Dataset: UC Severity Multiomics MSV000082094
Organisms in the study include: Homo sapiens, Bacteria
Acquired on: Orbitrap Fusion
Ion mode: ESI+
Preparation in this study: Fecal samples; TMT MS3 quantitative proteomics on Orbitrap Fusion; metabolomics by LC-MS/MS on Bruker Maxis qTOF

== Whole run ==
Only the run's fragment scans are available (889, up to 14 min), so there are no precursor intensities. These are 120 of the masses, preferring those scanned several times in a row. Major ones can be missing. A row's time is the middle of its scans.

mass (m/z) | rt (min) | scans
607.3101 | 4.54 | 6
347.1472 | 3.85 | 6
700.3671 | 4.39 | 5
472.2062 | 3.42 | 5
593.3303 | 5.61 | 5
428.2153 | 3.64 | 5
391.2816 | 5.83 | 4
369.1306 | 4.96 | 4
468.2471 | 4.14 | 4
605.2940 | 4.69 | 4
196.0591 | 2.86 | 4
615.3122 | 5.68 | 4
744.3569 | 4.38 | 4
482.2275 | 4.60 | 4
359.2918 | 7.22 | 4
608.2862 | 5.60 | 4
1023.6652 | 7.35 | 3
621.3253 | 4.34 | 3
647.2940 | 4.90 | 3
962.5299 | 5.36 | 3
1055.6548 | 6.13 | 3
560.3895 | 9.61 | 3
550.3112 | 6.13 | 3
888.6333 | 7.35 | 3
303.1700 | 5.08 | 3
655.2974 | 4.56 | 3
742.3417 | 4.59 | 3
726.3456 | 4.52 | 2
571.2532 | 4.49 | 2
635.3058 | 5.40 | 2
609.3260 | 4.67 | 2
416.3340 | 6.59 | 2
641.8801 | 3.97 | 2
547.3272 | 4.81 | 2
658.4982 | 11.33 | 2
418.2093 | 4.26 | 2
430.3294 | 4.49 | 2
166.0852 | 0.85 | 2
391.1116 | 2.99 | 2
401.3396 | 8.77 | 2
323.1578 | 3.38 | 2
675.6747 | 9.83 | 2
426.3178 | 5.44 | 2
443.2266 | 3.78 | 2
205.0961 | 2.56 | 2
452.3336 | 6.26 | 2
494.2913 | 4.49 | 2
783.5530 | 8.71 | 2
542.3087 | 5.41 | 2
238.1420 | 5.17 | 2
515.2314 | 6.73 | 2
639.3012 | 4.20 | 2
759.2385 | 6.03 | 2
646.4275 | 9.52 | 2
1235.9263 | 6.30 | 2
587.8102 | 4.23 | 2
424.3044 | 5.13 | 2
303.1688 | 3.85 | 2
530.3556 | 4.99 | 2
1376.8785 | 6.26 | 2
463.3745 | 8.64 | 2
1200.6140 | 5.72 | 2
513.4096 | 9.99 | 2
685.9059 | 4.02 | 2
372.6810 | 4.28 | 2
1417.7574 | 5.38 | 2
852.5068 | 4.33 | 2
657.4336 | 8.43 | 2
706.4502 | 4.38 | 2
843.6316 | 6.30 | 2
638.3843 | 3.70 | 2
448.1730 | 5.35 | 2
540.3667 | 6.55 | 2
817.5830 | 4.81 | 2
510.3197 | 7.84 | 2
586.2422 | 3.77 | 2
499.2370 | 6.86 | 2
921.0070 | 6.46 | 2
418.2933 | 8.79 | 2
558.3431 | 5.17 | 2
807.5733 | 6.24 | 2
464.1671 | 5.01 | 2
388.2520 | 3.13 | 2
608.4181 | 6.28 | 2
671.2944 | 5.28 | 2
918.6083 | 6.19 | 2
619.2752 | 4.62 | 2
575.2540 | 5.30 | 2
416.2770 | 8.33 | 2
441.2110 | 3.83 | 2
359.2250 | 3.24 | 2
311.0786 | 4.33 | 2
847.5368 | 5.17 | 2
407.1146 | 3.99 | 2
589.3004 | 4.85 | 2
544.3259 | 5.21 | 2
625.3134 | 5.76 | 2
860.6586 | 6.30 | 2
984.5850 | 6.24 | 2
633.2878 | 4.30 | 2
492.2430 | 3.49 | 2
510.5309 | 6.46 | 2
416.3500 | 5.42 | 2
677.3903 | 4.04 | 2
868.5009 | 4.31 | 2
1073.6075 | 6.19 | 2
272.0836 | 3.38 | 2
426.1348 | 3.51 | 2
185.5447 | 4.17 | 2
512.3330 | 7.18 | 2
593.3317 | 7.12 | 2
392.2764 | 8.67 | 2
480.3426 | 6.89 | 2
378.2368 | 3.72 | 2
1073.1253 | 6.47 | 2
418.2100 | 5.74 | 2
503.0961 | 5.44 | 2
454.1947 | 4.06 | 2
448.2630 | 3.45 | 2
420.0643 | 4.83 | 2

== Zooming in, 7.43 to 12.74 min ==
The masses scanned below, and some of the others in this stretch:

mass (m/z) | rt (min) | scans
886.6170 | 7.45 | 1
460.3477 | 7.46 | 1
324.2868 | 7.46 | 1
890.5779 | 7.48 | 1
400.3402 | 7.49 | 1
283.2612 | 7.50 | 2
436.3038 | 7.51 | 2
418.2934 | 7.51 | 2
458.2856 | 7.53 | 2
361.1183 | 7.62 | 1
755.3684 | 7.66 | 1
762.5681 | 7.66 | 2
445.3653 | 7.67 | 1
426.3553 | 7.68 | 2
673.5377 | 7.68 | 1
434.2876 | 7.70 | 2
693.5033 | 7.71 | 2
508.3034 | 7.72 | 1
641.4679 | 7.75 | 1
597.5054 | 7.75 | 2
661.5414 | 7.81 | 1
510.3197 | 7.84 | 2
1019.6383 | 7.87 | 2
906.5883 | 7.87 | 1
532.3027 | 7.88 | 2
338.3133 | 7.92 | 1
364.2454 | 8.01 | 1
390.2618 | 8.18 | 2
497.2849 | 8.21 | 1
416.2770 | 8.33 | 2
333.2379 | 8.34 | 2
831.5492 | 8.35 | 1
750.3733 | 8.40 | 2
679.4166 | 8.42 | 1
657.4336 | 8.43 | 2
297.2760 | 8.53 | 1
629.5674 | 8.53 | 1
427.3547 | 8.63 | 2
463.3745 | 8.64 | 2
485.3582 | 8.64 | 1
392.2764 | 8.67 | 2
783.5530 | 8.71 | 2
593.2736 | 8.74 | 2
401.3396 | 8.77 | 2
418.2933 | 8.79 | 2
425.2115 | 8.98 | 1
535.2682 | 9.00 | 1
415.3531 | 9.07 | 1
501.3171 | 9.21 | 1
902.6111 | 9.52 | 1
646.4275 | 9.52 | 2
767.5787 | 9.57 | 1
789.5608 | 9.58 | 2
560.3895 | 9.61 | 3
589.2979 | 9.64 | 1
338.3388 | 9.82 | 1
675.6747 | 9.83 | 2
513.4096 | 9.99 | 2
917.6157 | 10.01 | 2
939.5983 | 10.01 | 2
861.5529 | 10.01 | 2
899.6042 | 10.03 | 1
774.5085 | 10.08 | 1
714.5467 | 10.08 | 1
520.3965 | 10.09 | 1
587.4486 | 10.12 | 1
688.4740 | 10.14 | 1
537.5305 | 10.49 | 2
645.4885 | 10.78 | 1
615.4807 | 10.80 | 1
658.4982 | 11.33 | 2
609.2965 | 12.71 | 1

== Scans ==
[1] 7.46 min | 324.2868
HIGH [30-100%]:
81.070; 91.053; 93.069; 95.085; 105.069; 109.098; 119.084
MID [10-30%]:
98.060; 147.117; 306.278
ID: Likely formula C20H37NO2 ([M+H]+, ion C20H38NO2+).
Annotated peaks:
- 81.070 C6H9+
- 91.053 C7H7+
- 93.069 C7H9+
- 95.085 C7H11+
- 98.060 C5H8NO+
- 105.069 C8H9+
- 119.084 C9H11+
- 147.117 C11H15+
- 306.278 C20H36NO+

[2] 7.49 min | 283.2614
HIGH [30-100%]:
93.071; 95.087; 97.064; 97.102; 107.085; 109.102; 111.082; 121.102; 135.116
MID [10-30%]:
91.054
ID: Likely formula C18H34O2 ([M+H]+, ion C18H35O2+).
Annotated peaks:
- 91.054 C7H7+
- 93.071 C7H9+
- 95.087 C7H11+
- 97.064 C6H9O+
- 97.102 C7H13+
- 107.085 C8H11+
- 109.102 C8H13+
- 121.102 C9H13+
- 135.116 C10H15+

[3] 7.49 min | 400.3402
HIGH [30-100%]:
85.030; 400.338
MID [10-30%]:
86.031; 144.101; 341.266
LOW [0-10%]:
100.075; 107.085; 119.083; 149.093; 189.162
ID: acylcarnitine; CAR 16:0; C23H45NO4; [M+H]+. The spectrum gives chain length, not branching or attachment site.
Annotated peaks:
- 85.030 C4H5O2+
- 100.075 C5H10NO+
- 107.085 C8H11+
- 144.101 C7H14NO2+
- 189.162 C14H21+
- 341.266 C20H37O4+
- 400.338 C23H46NO4+ (precursor)

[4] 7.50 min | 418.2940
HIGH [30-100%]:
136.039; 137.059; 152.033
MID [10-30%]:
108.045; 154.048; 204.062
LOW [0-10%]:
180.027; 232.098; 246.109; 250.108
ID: Probably FA 18:1 amide of 5-aminosalicylic acid, C25H39NO4, as [M+H]+.
Annotated peaks:
- 108.045 C6H6NO+
- 136.039 C7H6NO2+
- 137.059 C8H9O2+
- 152.033 C7H6NO3+
- 154.048 C7H8NO3+
- 232.098 C13H14NO3+
- 250.108 C13H16NO4+

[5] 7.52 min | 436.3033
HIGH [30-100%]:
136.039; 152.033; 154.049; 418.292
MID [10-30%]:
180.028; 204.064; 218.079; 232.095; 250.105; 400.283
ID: Likely formula C25H41NO5 ([M+H]+, ion C25H42NO5+). Likely class: Benzene and substituted derivatives.
Annotated peaks:
- 136.039 C7H6NO2+
- 152.033 C7H6NO3+
- 154.049 C7H8NO3+
- 180.028 C8H6NO4+
- 204.064 C11H10NO3+
- 218.079 C12H12NO3+
- 232.095 C13H14NO3+
- 250.105 C13H16NO4+
- 400.283 C25H38NO3+
- 418.292 C25H40NO4+
Possible structures for C25H41NO5 [M+H]+ (probability):
- CCCCCCC(O)CCCCCCCCCCC(=O)Nc1ccc(O)c(C(=O)O)c1 (in silico): 21%
- something else: 79%

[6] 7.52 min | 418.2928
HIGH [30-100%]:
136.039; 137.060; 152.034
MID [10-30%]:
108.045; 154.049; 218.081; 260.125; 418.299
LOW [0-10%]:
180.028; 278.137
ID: Appears at about the same time as scan 5, and together they fit one molecule, C25H41NO5, as [M+H]+ there and [M+H-H2O]+ here. So this ion is probably C25H40NO4+.
Annotated peaks:
- 108.045 C6H6NO+
- 136.039 C7H6NO2+
- 137.060 C8H9O2+
- 152.034 C7H6NO3+
- 154.049 C7H8NO3+
- 180.028 C8H6NO4+
- 218.081 C12H12NO3+
- 260.125 C15H18NO3+
- 278.137 C15H20NO4+
- 418.299 C25H40NO4+ (precursor)

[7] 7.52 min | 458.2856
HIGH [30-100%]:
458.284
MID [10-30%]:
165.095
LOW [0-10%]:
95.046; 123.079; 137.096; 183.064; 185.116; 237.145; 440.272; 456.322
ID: Comes out with scan 5, and together they fit one molecule, C25H41NO5, as [M+H]+ there and [M+Na]+ here. The ion is then C25H41NNaO5+.
Annotated peaks:
- 95.046 C4H8NaO+
- 137.096 C9H13O+
- 185.116 C10H17O3+
- 237.145 C12H22NaO3+
- 440.272 C25H39NNaO4+
- 458.284 C25H41NNaO5+ (precursor)

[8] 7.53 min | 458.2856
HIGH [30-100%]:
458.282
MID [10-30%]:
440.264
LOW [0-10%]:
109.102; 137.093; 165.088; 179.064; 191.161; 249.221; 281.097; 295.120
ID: Appears at about the same time as scan 5, and together they fit one molecule, C25H41NO5, as [M+H]+ there and [M+Na]+ here. That would make the ion C25H41NNaO5+.
Annotated peaks:
- 109.102 C8H13+
- 137.093 C7H14NaO+
- 165.088 C8H14NaO2+
- 249.221 C17H29O+
- 458.282 C25H41NNaO5+ (precursor)

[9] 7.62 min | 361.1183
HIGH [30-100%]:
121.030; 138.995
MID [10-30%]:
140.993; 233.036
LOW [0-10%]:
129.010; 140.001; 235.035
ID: Likely Fenofibrate, CC(C)OC(=O)C(C)(C)Oc1ccc(C(=O)c2ccc(Cl)cc2)cc1 (C20H21ClO4, [M+H]+). Likely class: Benzene and substituted derivatives.
Annotated peaks:
- 121.030 C7H5O2+
- 138.995 C7H4ClO+ (piece *C(=O)c1ccc(Cl)cc1)
- 233.036 C13H10ClO2+ (piece *Oc1ccc(C(=O)c2ccc(Cl)cc2)cc1)
Possible structures for C20H21ClO4 [M+H]+ (probability):
- Fenofibrate, CC(C)OC(=O)C(C)(C)Oc1ccc(C(=O)c2ccc(Cl)cc2)cc1: 86%
- propyl 2-[4-(4-chlorobenzoyl)phenoxy]-2-methylpropanoate, CCCOC(=O)C(C)(C)Oc1ccc(C(=O)c2ccc(Cl)cc2)cc1: 6%
- something else: 8%

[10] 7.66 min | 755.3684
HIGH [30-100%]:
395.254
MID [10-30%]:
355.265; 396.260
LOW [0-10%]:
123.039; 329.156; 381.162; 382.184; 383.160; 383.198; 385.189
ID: Not annotated.

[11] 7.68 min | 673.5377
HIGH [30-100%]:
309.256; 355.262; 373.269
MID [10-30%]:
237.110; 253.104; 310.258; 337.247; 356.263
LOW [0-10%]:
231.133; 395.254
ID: Best ion formula, uncertain: C42H73O6+. Likely class: Steroids and steroid derivatives.
Annotated peaks:
- 237.110 C13H17O4+
- 253.104 C13H17O5+
- 309.256 C23H33+
- 355.262 C24H35O2+
- 373.269 C24H37O3+

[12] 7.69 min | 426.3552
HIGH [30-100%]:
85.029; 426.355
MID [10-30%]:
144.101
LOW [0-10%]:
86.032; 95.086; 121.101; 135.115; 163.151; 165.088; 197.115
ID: Composition C25H48NO4+; not identified further. Likely class: Fatty Acyls.
Annotated peaks:
- 85.029 C4H5O2+
- 95.086 C7H11+
- 121.101 C9H13+
- 135.115 C10H15+
- 144.101 C7H14NO2+
- 426.355 C25H48NO4+ (precursor)

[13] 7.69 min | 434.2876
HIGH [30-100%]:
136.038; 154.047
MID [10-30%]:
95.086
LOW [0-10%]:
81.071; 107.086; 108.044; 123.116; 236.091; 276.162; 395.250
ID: Likely formula C25H39NO5 ([M+H]+, ion C25H40NO5+). Likely class: Benzene and substituted derivatives.
Annotated peaks:
- 81.071 C6H9+
- 95.086 C7H11+
- 107.086 C8H11+
- 108.044 C6H6NO+
- 123.116 C9H15+
- 136.038 C7H6NO2+
- 236.091 C12H14NO4+

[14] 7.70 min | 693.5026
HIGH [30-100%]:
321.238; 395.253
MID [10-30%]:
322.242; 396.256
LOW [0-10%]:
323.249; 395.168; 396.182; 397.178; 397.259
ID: Best ion formula, uncertain: C42H70NaO6+.
Annotated peaks:
- 321.238 C18H34NaO3+

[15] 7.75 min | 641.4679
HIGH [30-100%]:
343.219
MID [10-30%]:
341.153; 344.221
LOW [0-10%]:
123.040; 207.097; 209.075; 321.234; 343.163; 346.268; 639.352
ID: Tentative formulas, best first: C35H65N2O8+, score 0.08.

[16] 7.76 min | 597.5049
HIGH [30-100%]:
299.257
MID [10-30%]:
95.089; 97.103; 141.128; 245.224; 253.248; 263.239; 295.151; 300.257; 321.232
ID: Best ion formula, uncertain: C36H69O6+.
Annotated peaks:
- 141.128 C9H17O+
- 245.224 C18H29+
- 263.239 C18H31O+
- 299.257 C18H35O3+

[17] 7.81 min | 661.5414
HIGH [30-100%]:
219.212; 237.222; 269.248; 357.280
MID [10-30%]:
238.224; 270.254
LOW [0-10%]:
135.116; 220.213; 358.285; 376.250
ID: Not annotated.

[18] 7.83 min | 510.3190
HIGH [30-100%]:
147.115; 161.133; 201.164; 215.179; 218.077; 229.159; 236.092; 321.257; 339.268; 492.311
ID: Best ion formula, uncertain: C31H44NO5+.
Annotated peaks:
- 147.115 C11H15+
- 161.133 C12H17+
- 201.164 C15H21+
- 215.179 C16H23+
- 229.159 C16H21O+
- 236.092 C12H14NO4+
- 321.257 C24H33+
- 339.268 C24H35O+
- 492.311 C31H42NO4+

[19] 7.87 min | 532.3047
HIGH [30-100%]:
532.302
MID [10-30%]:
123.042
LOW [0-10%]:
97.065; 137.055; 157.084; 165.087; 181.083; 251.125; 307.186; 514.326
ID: Best ion formula, uncertain: C31H43NNaO5+. Another ion of the same compound would help confirm this.
Annotated peaks:
- 97.065 C6H9O+
- 123.042 C5H8NaO2+
- 165.087 C8H14NaO2+
- 181.083 C8H14NaO3+
- 307.186 C16H28NaO4+
- 532.302 C31H43NNaO5+ (precursor)

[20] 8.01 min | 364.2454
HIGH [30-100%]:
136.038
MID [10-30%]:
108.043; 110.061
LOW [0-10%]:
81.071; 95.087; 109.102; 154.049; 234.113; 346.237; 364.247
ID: Composition C21H34NO4+; not identified further.
Annotated peaks:
- 81.071 C6H9+
- 95.087 C7H11+
- 108.043 C6H6NO+
- 109.102 C8H13+
- 110.061 C6H8NO+
- 136.038 C7H6NO2+
- 154.049 C7H8NO3+
- 234.113 C13H16NO3+
- 346.237 C21H32NO3+
- 364.247 C21H34NO4+ (precursor)

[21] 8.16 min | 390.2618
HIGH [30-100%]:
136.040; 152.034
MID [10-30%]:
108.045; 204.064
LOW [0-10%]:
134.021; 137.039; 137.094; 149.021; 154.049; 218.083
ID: Likely formula C23H35NO4 ([M+H]+, ion C23H36NO4+). Likely class: Benzene and substituted derivatives.
Annotated peaks:
- 108.045 C6H6NO+
- 136.040 C7H6NO2+
- 137.094 C9H13O+
- 149.021 C8H5O3+
- 152.034 C7H6NO3+
- 154.049 C7H8NO3+
- 204.064 C11H10NO3+

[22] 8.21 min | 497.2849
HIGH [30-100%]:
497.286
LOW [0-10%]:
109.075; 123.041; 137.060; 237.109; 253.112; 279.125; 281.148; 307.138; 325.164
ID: Best ion formula, uncertain: C28H42NaO6+. Another ion of the same compound would help confirm this.

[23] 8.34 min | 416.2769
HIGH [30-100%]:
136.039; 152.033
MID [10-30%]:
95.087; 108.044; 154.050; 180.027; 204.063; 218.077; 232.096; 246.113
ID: Likely formula C25H37NO4 ([M+H]+, ion C25H38NO4+). Likely class: Benzene and substituted derivatives.
Annotated peaks:
- 108.044 C6H6NO+
- 136.039 C7H6NO2+
- 152.033 C7H6NO3+
- 154.050 C7H8NO3+
- 204.063 C11H10NO3+
- 232.096 C13H14NO3+
- 246.113 C14H16NO3+

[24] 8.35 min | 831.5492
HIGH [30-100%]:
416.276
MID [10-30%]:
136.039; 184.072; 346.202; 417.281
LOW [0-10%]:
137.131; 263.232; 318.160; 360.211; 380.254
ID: Elutes with scan 23, and the two masses fit one molecule, C25H37NO4, as [M+H]+ there and [2M+H]+ here. The ion is then C50H75N2O8+.
Annotated peaks:
- 136.039 C7H6NO2+
- 137.131 C10H17+
- 263.232 C13H31N2O3+
- 346.202 C20H28NO4+

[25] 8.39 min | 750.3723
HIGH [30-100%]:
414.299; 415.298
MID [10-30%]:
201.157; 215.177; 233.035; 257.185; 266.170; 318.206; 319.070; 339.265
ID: Tentative formulas, best first: C44H52N3O8+, score 0.12.

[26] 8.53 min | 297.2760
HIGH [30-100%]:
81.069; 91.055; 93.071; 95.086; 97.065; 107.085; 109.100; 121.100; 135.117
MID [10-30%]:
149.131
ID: Composition C19H37O2+; not identified further.
Annotated peaks:
- 81.069 C6H9+
- 91.055 C7H7+
- 93.071 C7H9+
- 95.086 C7H11+
- 97.065 C6H9O+
- 107.085 C8H11+
- 109.100 C8H13+
- 121.100 C9H13+
- 135.117 C10H15+
- 149.131 C11H17+

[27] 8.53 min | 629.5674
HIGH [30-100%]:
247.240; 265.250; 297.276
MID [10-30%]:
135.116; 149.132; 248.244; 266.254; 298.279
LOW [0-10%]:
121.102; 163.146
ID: Composition C38H77O6+; not identified further. Likely class: Fatty Acyls.
Annotated peaks:
- 121.102 C9H13+
- 135.116 C10H15+
- 149.132 C11H17+
- 163.146 C12H19+
- 247.240 C18H31+
- 265.250 C18H33O+
- 297.276 C19H37O2+

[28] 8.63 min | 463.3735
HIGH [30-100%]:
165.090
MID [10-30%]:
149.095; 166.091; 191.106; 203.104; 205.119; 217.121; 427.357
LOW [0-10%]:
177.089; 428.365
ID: Likely formula C29H50O4 ([M+H]+, ion C29H51O4+). Likely class: Prenol lipids.
Annotated peaks:
- 149.095 C10H13O+
- 165.090 C10H13O2+
- 191.106 C12H15O2+
- 203.104 C13H15O2+
- 217.121 C14H17O2+
- 427.357 C29H47O2+
Possible structures for C29H50O4 [M+H]+ (probability):
- Cc1c(C)c2c(c(C)c1O)CCC(C)(CCCC(C)CCCC(C)(O)CCCC(C)(C)O)O2: 22%
- Cc1c(C)c2c(c(C)c1O)CCC(C)(CCCC(C)CC(O)CC(C)CCCC(C)(C)O)O2: 5%
- CC1=C(C)C(=O)C(CCC(C)(O)CCCC(C)CCCC(C)CCCC(C)CO)=C(C)C1=O: 4%
- something else: 69%

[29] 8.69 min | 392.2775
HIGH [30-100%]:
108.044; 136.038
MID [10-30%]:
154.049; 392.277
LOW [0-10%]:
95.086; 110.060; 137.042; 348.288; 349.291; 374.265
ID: Composition C23H38NO4+; not identified further. Likely class: Benzene and substituted derivatives.
Annotated peaks:
- 95.086 C7H11+
- 108.044 C6H6NO+
- 110.060 C6H8NO+
- 136.038 C7H6NO2+
- 154.049 C7H8NO3+
- 374.265 C23H36NO3+
- 392.277 C23H38NO4+ (precursor)

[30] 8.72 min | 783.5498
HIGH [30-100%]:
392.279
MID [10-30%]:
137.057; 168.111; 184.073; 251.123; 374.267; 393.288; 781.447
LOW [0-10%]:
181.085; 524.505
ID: [2M+H]+ of C23H37NO4; a weak lead is 5-(hexadecanoylamino)-2-hydroxybenzoic acid, CCCCCCCCCCCCCCCC(=O)Nc1ccc(O)c(C(=O)O)c1 or something close to it. Another ion of the same compound would help confirm this.
Annotated peaks:
- 181.085 C10H13O3+
- 251.123 C9H19N2O6+
- 374.267 C23H36NO3+
- 392.279 C23H38NO4+
- 393.288 C26H37N2O+

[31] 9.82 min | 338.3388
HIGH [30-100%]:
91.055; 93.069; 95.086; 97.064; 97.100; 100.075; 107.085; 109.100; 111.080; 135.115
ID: Composition C22H44NO+; not identified further. Likely class: Fatty Acyls.
Annotated peaks:
- 91.055 C7H7+
- 93.069 C7H9+
- 95.086 C7H11+
- 97.064 C6H9O+
- 97.100 C7H13+
- 100.075 C5H10NO+
- 107.085 C8H11+
- 109.100 C8H13+
- 111.080 C7H11O+
- 135.115 C10H15+

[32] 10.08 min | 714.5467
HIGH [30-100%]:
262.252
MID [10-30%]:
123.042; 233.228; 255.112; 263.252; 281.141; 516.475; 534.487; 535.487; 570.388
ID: A weak lead: HexCer 34:2;O3, C40H75NO9, [M+H]+.
Annotated peaks:
- 233.228 C17H29+
- 262.252 C18H32N+
- 516.475 C34H62NO2+
- 534.487 C34H64NO3+
- 535.487 C38H63O+

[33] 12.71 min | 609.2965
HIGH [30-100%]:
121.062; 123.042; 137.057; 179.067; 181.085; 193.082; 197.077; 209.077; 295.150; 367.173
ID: Tentative formulas, best first: C33H46NaO9+, score 0.11.

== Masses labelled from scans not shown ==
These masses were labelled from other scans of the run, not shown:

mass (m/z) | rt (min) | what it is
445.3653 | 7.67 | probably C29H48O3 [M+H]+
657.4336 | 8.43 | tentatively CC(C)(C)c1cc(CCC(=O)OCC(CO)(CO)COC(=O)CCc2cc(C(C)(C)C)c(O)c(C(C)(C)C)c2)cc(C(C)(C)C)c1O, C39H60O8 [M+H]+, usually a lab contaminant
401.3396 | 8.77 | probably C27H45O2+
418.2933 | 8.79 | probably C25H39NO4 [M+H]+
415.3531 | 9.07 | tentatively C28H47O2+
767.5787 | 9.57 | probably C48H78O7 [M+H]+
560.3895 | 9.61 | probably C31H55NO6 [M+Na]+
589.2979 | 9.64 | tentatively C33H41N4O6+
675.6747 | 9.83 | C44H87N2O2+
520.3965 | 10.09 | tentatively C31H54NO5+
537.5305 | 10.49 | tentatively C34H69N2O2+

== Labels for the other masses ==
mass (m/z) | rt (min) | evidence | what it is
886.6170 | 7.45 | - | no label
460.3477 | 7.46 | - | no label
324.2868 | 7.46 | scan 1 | probably C20H37NO2 [M+H]+
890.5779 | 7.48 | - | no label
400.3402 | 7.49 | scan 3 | CAR 16:0, C23H45NO4 [M+H]+
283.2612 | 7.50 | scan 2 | probably C18H34O2 [M+H]+
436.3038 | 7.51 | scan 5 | probably C25H41NO5 [M+H]+
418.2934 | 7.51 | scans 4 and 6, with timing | likely FA 18:1 amide of 5-aminosalicylic acid, C25H39NO4 [M+H]+, though it may just be [M+H-H2O]+ of the molecule that gives 436.3038 (C25H41NO5)
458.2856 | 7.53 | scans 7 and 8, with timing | probably [M+Na]+ of the molecule that gives 436.3038 (C25H41NO5)
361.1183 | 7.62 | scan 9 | likely Fenofibrate, C20H21ClO4 [M+H]+
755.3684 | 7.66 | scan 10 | no label
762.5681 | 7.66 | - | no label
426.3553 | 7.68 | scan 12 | C25H48NO4+
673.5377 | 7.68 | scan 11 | tentatively C42H73O6+
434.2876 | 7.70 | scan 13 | probably C25H39NO5 [M+H]+
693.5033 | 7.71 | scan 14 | tentatively C42H70NaO6+
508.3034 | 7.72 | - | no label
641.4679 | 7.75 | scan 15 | no label
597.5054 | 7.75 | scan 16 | tentatively C36H69O6+
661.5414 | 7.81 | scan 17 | no label
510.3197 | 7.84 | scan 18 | tentatively C31H44NO5+
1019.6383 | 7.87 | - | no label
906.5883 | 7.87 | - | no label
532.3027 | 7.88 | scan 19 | tentatively C31H43NNaO5+
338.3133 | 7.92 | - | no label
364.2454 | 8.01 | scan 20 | C21H34NO4+
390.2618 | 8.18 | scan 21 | probably C23H35NO4 [M+H]+
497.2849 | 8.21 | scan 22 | tentatively C28H42NaO6+
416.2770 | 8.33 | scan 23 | probably C25H37NO4 [M+H]+
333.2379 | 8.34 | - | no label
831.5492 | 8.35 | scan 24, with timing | probably [2M+H]+ of the molecule that gives 416.2770 (C25H37NO4)
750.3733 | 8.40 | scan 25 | no label
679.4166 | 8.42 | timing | probably [M+Na]+ of the molecule that gives 657.4336 (C39H60O8), usually a lab contaminant
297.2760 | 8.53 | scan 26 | C19H37O2+
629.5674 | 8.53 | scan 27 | C38H77O6+
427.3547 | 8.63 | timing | probably [M+H-2H2O]+ of the molecule that gives 463.3745 (C29H50O4)
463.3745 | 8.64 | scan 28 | probably C29H50O4 [M+H]+
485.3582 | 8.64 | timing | probably [M+Na]+ of the molecule that gives 463.3745 (C29H50O4)
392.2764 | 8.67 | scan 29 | C23H38NO4+
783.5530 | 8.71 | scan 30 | tentatively 5-(hexadecanoylamino)-2-hydroxybenzoic acid or an isomer, C23H37NO4 [2M+H]+
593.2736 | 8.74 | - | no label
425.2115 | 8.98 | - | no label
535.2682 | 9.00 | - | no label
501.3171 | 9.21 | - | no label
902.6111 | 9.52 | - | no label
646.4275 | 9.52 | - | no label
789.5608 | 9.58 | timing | probably [M+Na]+ of the molecule that gives 767.5787 (C48H78O7)
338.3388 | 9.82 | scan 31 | C22H44NO+
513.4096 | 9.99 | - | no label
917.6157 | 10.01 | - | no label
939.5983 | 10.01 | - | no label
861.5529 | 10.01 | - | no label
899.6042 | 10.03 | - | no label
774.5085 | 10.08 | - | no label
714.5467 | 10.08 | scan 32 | tentatively HexCer 34:2;O3, C40H75NO9 [M+H]+
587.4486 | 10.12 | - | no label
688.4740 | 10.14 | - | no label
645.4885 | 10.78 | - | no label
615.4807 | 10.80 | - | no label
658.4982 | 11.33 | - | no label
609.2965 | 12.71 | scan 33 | no label

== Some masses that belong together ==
- At 7.51 min, 2 masses probably come from one molecule, C25H41NO5: 436.3038 [M+H]+ and 458.2856 [M+Na]+.
- At 8.33 min, 2 masses probably come from one molecule, C25H37NO4: 416.2770 [M+H]+ and 831.5492 [2M+H]+.
- At 8.43 min, 2 masses probably come from one molecule, tentatively CC(C)(C)c1cc(CCC(=O)OCC(CO)(CO)COC(=O)CCc2cc(C(C)(C)C)c(O)c(C(C)(C)C)c2)cc(C(C)(C)C)c1O (C39H60O8), usually a lab contaminant: 657.4336 [M+H]+ and 679.4166 [M+Na]+.
- At 8.64 min, 3 masses probably come from one molecule, C29H50O4: 463.3745 [M+H]+, 485.3582 [M+Na]+ and 427.3547 [M+H-2H2O]+.
- At 9.57 min, 2 masses probably come from one molecule, C48H78O7: 767.5787 [M+H]+ and 789.5608 [M+Na]+.